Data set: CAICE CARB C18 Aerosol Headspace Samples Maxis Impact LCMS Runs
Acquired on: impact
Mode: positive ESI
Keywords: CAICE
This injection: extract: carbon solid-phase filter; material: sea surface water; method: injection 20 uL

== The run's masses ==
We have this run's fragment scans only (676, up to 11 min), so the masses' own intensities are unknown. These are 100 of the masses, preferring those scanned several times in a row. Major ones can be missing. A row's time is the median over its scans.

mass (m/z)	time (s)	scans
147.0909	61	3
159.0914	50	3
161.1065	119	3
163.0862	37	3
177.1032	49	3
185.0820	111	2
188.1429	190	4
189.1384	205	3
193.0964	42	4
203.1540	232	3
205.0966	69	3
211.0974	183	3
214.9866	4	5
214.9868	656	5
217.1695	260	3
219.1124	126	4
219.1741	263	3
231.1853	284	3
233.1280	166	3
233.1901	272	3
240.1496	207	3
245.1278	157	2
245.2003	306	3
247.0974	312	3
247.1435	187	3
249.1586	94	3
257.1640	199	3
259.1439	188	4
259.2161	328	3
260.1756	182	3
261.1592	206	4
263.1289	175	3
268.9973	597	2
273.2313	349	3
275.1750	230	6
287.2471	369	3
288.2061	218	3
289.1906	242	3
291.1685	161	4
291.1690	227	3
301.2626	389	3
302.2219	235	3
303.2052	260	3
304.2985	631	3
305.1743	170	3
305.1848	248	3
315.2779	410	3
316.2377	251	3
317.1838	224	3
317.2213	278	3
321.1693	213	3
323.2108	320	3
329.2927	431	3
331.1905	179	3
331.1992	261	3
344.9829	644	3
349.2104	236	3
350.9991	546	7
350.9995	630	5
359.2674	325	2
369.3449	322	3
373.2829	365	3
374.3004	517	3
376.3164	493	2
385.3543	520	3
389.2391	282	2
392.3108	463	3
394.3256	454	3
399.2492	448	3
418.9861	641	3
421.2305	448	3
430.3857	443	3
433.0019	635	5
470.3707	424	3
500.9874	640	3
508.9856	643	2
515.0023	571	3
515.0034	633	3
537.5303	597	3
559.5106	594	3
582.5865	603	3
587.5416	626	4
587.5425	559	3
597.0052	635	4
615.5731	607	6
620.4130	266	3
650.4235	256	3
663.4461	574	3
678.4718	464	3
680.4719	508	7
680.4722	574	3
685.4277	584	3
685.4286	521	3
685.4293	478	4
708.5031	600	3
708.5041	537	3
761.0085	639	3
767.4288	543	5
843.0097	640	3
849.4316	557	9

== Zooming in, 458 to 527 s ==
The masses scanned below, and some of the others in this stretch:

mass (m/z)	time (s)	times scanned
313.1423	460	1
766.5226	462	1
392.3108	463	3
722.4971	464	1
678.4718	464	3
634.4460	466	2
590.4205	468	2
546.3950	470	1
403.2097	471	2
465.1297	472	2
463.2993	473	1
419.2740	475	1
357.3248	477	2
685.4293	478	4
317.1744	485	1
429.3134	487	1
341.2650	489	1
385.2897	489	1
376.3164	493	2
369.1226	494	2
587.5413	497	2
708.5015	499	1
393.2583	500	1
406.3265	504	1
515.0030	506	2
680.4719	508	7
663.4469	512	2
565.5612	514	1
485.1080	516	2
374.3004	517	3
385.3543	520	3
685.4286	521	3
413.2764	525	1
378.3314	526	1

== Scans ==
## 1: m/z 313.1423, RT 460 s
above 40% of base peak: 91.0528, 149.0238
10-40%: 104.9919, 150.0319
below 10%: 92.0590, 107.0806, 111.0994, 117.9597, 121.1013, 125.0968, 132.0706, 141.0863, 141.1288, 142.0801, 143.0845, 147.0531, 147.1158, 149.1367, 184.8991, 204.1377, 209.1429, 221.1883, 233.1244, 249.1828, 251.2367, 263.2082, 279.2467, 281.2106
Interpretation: Tentatively Benzyl butyl phthalate, CCCCOC(=O)c1ccccc1C(=O)OCc1ccccc1 or a related isomer (C19H20O4, [M+H]+). Estimated probability 0.57. Class: Benzene and substituted derivatives.
Annotated peaks: 149.0238: C8H5O3+; 147.1158: C11H15+; 143.0845: C11H11+; 125.0968: C8H13O+; 121.1013: C9H13+; 91.0528: C7H7+

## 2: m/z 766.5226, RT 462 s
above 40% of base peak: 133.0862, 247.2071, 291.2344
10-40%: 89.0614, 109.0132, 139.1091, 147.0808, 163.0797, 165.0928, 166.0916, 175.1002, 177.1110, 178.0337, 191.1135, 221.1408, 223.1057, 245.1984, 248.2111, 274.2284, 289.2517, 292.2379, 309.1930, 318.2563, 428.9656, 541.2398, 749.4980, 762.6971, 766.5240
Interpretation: Neutral losses: NH3 to 749.4980. Low-mass fragments fit 89.0614 C4H9O2+.

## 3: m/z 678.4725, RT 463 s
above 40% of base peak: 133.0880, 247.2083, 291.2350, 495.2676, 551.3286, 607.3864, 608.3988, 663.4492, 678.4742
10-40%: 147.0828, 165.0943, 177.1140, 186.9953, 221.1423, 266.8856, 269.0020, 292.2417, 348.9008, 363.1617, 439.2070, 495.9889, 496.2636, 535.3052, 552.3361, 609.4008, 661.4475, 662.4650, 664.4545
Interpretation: Best ion formula, uncertain: C35H68NO11+. Estimated probability 0.58.
Annotated peaks: 678.4742: C35H68NO11+ precursor; 661.4475: C35H65O11+; 608.3988: C30H58NO11+; 552.3361: C26H50NO11+; 535.3052: C26H47O11+; 291.2350: C19H31O2+; 247.2083: C17H27O+; 177.1140: C8H17O4+

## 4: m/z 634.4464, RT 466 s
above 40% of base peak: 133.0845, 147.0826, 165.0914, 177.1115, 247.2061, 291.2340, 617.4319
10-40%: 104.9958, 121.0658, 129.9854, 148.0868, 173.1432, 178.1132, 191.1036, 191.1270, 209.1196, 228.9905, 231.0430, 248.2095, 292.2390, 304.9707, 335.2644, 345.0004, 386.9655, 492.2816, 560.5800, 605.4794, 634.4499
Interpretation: Best ion formula, uncertain: C33H64NO10+. Estimated probability 0.90.
Annotated peaks: 634.4499: C33H64NO10+ precursor; 617.4319: C33H61O10+; 492.2816: C23H42NO10+; 291.2340: C19H31O2+; 247.2061: C17H27O+; 191.1270: C9H19O4+; 177.1115: C8H17O4+; 165.0914: C10H13O2+; 133.0845: C6H13O3+; 121.0658: C8H9O+

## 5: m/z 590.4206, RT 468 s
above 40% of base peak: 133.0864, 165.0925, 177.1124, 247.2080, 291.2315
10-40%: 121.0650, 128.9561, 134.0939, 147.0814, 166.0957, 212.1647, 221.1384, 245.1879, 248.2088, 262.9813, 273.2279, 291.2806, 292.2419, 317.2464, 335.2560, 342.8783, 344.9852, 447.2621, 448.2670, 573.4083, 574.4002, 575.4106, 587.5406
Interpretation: Ion formula C31H60NO9+; adduct and structure open. Estimated probability 1.00. Class: Benzene and substituted derivatives.
Annotated peaks: 574.4002: C30H56NO9+; 447.2621: C22H39O9+; 317.2464: C21H33O2+; 291.2315: C19H31O2+; 247.2080: C17H27O+; 245.1879: C17H25O+; 212.1647: C12H22NO2+; 165.0925: C10H13O2+; 147.0814: C10H11O+; 121.0650: C8H9O+

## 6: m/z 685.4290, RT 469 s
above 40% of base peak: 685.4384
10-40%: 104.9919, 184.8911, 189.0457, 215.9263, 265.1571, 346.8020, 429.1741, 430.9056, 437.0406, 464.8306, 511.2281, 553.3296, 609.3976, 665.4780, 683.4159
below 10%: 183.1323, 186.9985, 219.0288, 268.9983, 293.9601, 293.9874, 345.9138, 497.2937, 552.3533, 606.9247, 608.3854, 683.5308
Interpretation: Best ion formula, uncertain: C42H63NaO4P+. This ion alone may not settle the call.

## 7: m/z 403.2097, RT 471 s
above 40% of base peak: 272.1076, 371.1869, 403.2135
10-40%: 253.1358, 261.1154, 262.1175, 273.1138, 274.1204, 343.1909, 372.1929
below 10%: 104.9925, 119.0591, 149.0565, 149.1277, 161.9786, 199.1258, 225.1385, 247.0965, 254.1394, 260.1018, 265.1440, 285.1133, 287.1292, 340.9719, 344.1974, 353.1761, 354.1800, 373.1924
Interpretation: Formula candidates: C21H28FN4O3+ 0.46. Neutral losses: CH4O to 371.1869, C2H4O2 to 343.1909.

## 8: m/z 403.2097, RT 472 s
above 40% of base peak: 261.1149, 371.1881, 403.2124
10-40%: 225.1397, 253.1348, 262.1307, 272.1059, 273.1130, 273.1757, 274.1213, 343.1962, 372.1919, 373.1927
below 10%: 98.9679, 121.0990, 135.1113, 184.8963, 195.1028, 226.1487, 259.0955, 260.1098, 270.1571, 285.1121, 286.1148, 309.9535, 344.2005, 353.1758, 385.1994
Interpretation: Best ion formula, uncertain: C23H31O6+. Estimated probability 0.60.
Annotated peaks: 403.2124: C23H31O6+ precursor; 385.1994: C23H29O5+; 371.1881: C22H27O5+; 353.1758: C22H25O4+; 285.1121: C17H17O4+; 273.1130: C16H17O4+; 261.1149: C15H17O4+; 259.0955: C15H15O4+; 195.1028: C11H15O3+

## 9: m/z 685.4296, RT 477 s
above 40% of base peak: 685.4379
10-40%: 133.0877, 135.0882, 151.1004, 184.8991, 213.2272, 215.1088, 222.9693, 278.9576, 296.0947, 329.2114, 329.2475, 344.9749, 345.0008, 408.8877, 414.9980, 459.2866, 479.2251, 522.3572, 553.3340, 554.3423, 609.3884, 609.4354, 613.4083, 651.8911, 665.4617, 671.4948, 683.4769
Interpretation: Best ion formula, uncertain: C42H63NaO4P+. This ion alone may not settle the call.

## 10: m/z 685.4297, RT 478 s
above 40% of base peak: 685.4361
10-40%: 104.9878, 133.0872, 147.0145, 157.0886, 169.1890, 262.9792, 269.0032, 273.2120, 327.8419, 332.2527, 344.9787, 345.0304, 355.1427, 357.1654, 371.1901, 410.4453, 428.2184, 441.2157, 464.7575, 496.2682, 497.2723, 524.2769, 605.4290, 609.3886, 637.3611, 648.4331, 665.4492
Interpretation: Best ion formula, uncertain: C42H63NaO4P+. This ion alone may not settle the call.

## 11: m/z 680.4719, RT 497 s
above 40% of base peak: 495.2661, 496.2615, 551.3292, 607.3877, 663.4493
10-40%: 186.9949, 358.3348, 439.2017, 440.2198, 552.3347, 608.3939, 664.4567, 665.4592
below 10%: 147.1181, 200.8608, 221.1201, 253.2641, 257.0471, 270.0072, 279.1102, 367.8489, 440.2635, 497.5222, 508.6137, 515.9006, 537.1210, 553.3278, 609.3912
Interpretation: Best ion formula, uncertain: C42H67NO4P+. Estimated probability 0.86. Class: Organic phosphoric acids and derivatives.
Annotated peaks: 664.4567: C41H63NO4P+; 663.4493: C42H64O4P+; 607.3877: C38H56O4P+; 551.3292: C34H48O4P+; 496.2615: C29H39NO4P+; 495.2661: C30H40O4P+; 439.2017: C26H32O4P+; 147.1181: C11H15+

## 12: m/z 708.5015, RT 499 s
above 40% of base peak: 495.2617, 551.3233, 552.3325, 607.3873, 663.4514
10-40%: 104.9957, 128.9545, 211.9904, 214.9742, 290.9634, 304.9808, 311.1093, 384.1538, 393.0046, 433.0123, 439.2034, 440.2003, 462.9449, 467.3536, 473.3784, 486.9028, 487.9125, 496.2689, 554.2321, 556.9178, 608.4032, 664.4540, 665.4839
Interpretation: Formula candidates: C40H70NO9+ 0.24. Neutral losses: C2H7N to 663.4514.

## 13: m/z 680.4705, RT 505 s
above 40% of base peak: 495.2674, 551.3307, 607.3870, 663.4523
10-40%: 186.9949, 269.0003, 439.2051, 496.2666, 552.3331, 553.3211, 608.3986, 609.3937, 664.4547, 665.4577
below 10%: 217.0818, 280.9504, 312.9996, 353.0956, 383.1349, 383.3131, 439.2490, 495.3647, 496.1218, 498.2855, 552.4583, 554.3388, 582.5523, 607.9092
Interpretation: Best ion formula, uncertain: C42H67NO4P+. Estimated probability 0.63.
Annotated peaks: 663.4523: C42H64O4P+; 607.3870: C38H56O4P+; 551.3307: C34H48O4P+; 496.2666: C29H39NO4P+; 495.3647: C29H52O4P+; 495.2674: C30H40O4P+; 439.2051: C26H32O4P+

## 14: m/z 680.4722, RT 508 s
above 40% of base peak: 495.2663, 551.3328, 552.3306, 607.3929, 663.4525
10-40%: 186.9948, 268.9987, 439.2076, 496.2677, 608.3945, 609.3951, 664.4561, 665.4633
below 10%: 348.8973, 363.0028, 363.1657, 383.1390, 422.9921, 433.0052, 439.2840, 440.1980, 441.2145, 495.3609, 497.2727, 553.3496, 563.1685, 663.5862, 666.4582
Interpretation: Best ion formula, uncertain: C42H67NO4P+. Estimated probability 0.63.
Annotated peaks: 664.4561: C41H63NO4P+; 663.4525: C42H64O4P+; 607.3929: C38H56O4P+; 553.3496: C34H50O4P+; 551.3328: C34H48O4P+; 495.3609: C29H52O4P+; 495.2663: C30H40O4P+; 440.1980: C25H31NO4P+; 439.2076: C26H32O4P+; 383.1390: C22H24O4P+

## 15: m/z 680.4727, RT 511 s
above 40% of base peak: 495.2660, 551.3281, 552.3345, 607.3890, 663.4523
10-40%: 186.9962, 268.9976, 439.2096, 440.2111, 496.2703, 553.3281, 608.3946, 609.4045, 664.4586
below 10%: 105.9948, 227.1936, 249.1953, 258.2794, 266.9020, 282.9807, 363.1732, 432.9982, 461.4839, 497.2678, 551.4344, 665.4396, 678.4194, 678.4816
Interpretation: [M+NH4]+ of C42H63O4P, probably Tris(2,4-di-tert-butylphenyl)phosphate, CC(C)(C)c1ccc(OP(=O)(Oc2ccc(C(C)(C)C)cc2C(C)(C)C)Oc2ccc(C(C)(C)C)cc2C(C)(C)C)c(C(C)(C)C)c1. Estimated probability 0.78. Class: Organic phosphoric acids and derivatives.
Annotated peaks: 663.4523: C42H64O4P+; 609.4045: C38H58O4P+; 607.3890: C38H56O4P+; 551.3281: C34H48O4P+; 495.2660: C30H40O4P+; 258.2794: C16H36NO+
Candidates for C42H63O4P [M+NH4]+, with the chance of each: Tris(2,4-di-tert-butylphenyl)phosphate, CC(C)(C)c1ccc(OP(=O)(Oc2ccc(C(C)(C)C)cc2C(C)(C)C)Oc2ccc(C(C)(C)C)cc2C(C)(C)C)c(C(C)(C)C)c1: 0.78; none of these: 0.22

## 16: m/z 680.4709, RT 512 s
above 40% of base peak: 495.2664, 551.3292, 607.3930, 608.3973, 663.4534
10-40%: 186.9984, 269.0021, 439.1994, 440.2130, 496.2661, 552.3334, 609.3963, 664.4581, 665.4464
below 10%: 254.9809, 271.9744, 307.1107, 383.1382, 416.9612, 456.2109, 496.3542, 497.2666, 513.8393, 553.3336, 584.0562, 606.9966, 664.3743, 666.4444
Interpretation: Best ion formula, uncertain: C42H67NO4P+. Estimated probability 0.63.
Annotated peaks: 663.4534: C42H64O4P+; 607.3930: C38H56O4P+; 551.3292: C34H48O4P+; 496.3542: C28H51NO4P+; 496.2661: C29H39NO4P+; 495.2664: C30H40O4P+; 439.1994: C26H32O4P+; 383.1382: C22H24O4P+

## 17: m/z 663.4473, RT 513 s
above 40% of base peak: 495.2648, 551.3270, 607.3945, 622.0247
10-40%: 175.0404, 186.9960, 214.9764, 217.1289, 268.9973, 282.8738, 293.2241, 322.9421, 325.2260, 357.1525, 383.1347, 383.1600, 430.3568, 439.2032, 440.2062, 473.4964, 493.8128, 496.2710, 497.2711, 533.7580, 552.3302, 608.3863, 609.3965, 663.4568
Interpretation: Appears at about the same time as scan 15, and the two masses fit one molecule, C42H63O4P, as [M+NH4]+ there and [M+H]+ here. That would make the ion C42H64O4P+.

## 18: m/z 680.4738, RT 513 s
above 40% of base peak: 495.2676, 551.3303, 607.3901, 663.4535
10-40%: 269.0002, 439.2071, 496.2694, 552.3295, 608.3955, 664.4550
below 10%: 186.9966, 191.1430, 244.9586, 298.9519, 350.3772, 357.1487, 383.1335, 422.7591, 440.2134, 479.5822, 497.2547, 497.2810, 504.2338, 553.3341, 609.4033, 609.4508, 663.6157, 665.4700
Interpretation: Best ion formula, uncertain: C42H67NO4P+. Estimated probability 0.63.
Annotated peaks: 663.4535: C42H64O4P+; 609.4033: C38H58O4P+; 607.3901: C38H56O4P+; 552.3295: C33H47NO4P+; 551.3303: C34H48O4P+; 497.2810: C30H42O4P+; 495.2676: C30H40O4P+; 439.2071: C26H32O4P+; 350.3772: C24H48N+; 191.1430: C13H19O+

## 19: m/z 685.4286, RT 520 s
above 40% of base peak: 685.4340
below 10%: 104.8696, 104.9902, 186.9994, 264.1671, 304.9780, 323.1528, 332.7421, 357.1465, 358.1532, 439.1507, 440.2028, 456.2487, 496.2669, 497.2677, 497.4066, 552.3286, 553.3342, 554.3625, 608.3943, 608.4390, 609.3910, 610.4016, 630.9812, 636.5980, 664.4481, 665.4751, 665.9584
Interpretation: Ion formula C42H63NaO4P+; adduct and structure open. This ion alone may not settle the call.

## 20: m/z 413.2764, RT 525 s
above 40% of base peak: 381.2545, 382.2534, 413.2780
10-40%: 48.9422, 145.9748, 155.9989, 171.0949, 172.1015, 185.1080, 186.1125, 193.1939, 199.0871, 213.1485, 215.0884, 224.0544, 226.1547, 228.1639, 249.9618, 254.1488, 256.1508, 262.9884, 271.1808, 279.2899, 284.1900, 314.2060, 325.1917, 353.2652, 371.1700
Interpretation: Neutral losses: CH4O to 381.2545.

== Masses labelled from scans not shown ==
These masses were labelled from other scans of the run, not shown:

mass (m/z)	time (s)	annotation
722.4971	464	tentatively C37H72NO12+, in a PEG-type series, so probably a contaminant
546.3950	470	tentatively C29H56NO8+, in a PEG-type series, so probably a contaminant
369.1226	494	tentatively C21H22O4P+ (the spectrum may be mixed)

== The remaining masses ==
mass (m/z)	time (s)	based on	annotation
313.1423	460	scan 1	tentatively Benzyl butyl phthalate or an isomer, C19H20O4 [M+H]+, usually a lab contaminant
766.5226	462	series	likely a PEG-type polymer or detergent, one of a series with steps of C2H4O
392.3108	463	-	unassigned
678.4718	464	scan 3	tentatively C35H68NO11+, in a PEG-type series, so probably a contaminant
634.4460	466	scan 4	tentatively C33H64NO10+, in a PEG-type series, so probably a contaminant
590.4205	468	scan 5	C31H60NO9+, in a PEG-type series, so probably a contaminant
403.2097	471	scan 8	tentatively C23H31O6+
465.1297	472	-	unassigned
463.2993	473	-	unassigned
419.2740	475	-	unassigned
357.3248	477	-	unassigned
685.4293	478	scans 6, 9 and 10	tentatively C42H63NaO4P+
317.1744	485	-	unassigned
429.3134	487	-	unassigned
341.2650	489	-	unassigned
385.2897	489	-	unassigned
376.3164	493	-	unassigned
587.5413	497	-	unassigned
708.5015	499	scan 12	unassigned
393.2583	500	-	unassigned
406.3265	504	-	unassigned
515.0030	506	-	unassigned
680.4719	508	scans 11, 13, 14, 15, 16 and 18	likely Tris(2,4-di-tert-butylphenyl)phosphate, C42H63O4P [M+NH4]+, usually a lab contaminant
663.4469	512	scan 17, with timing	probably [M+H]+ of the molecule that gives 680.4719 (likely Tris(2,4-di-tert-butylphenyl)phosphate), usually a lab contaminant
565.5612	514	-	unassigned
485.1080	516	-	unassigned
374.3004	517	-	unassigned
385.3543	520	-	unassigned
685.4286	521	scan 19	probably C42H63NaO4P+
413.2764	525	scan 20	unassigned
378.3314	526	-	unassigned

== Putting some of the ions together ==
- At 508 s, 2 masses probably come from one molecule, likely Tris(2,4-di-tert-butylphenyl)phosphate (C42H63O4P), usually a lab contaminant: 680.4719 [M+NH4]+ and 663.4469 [M+H]+.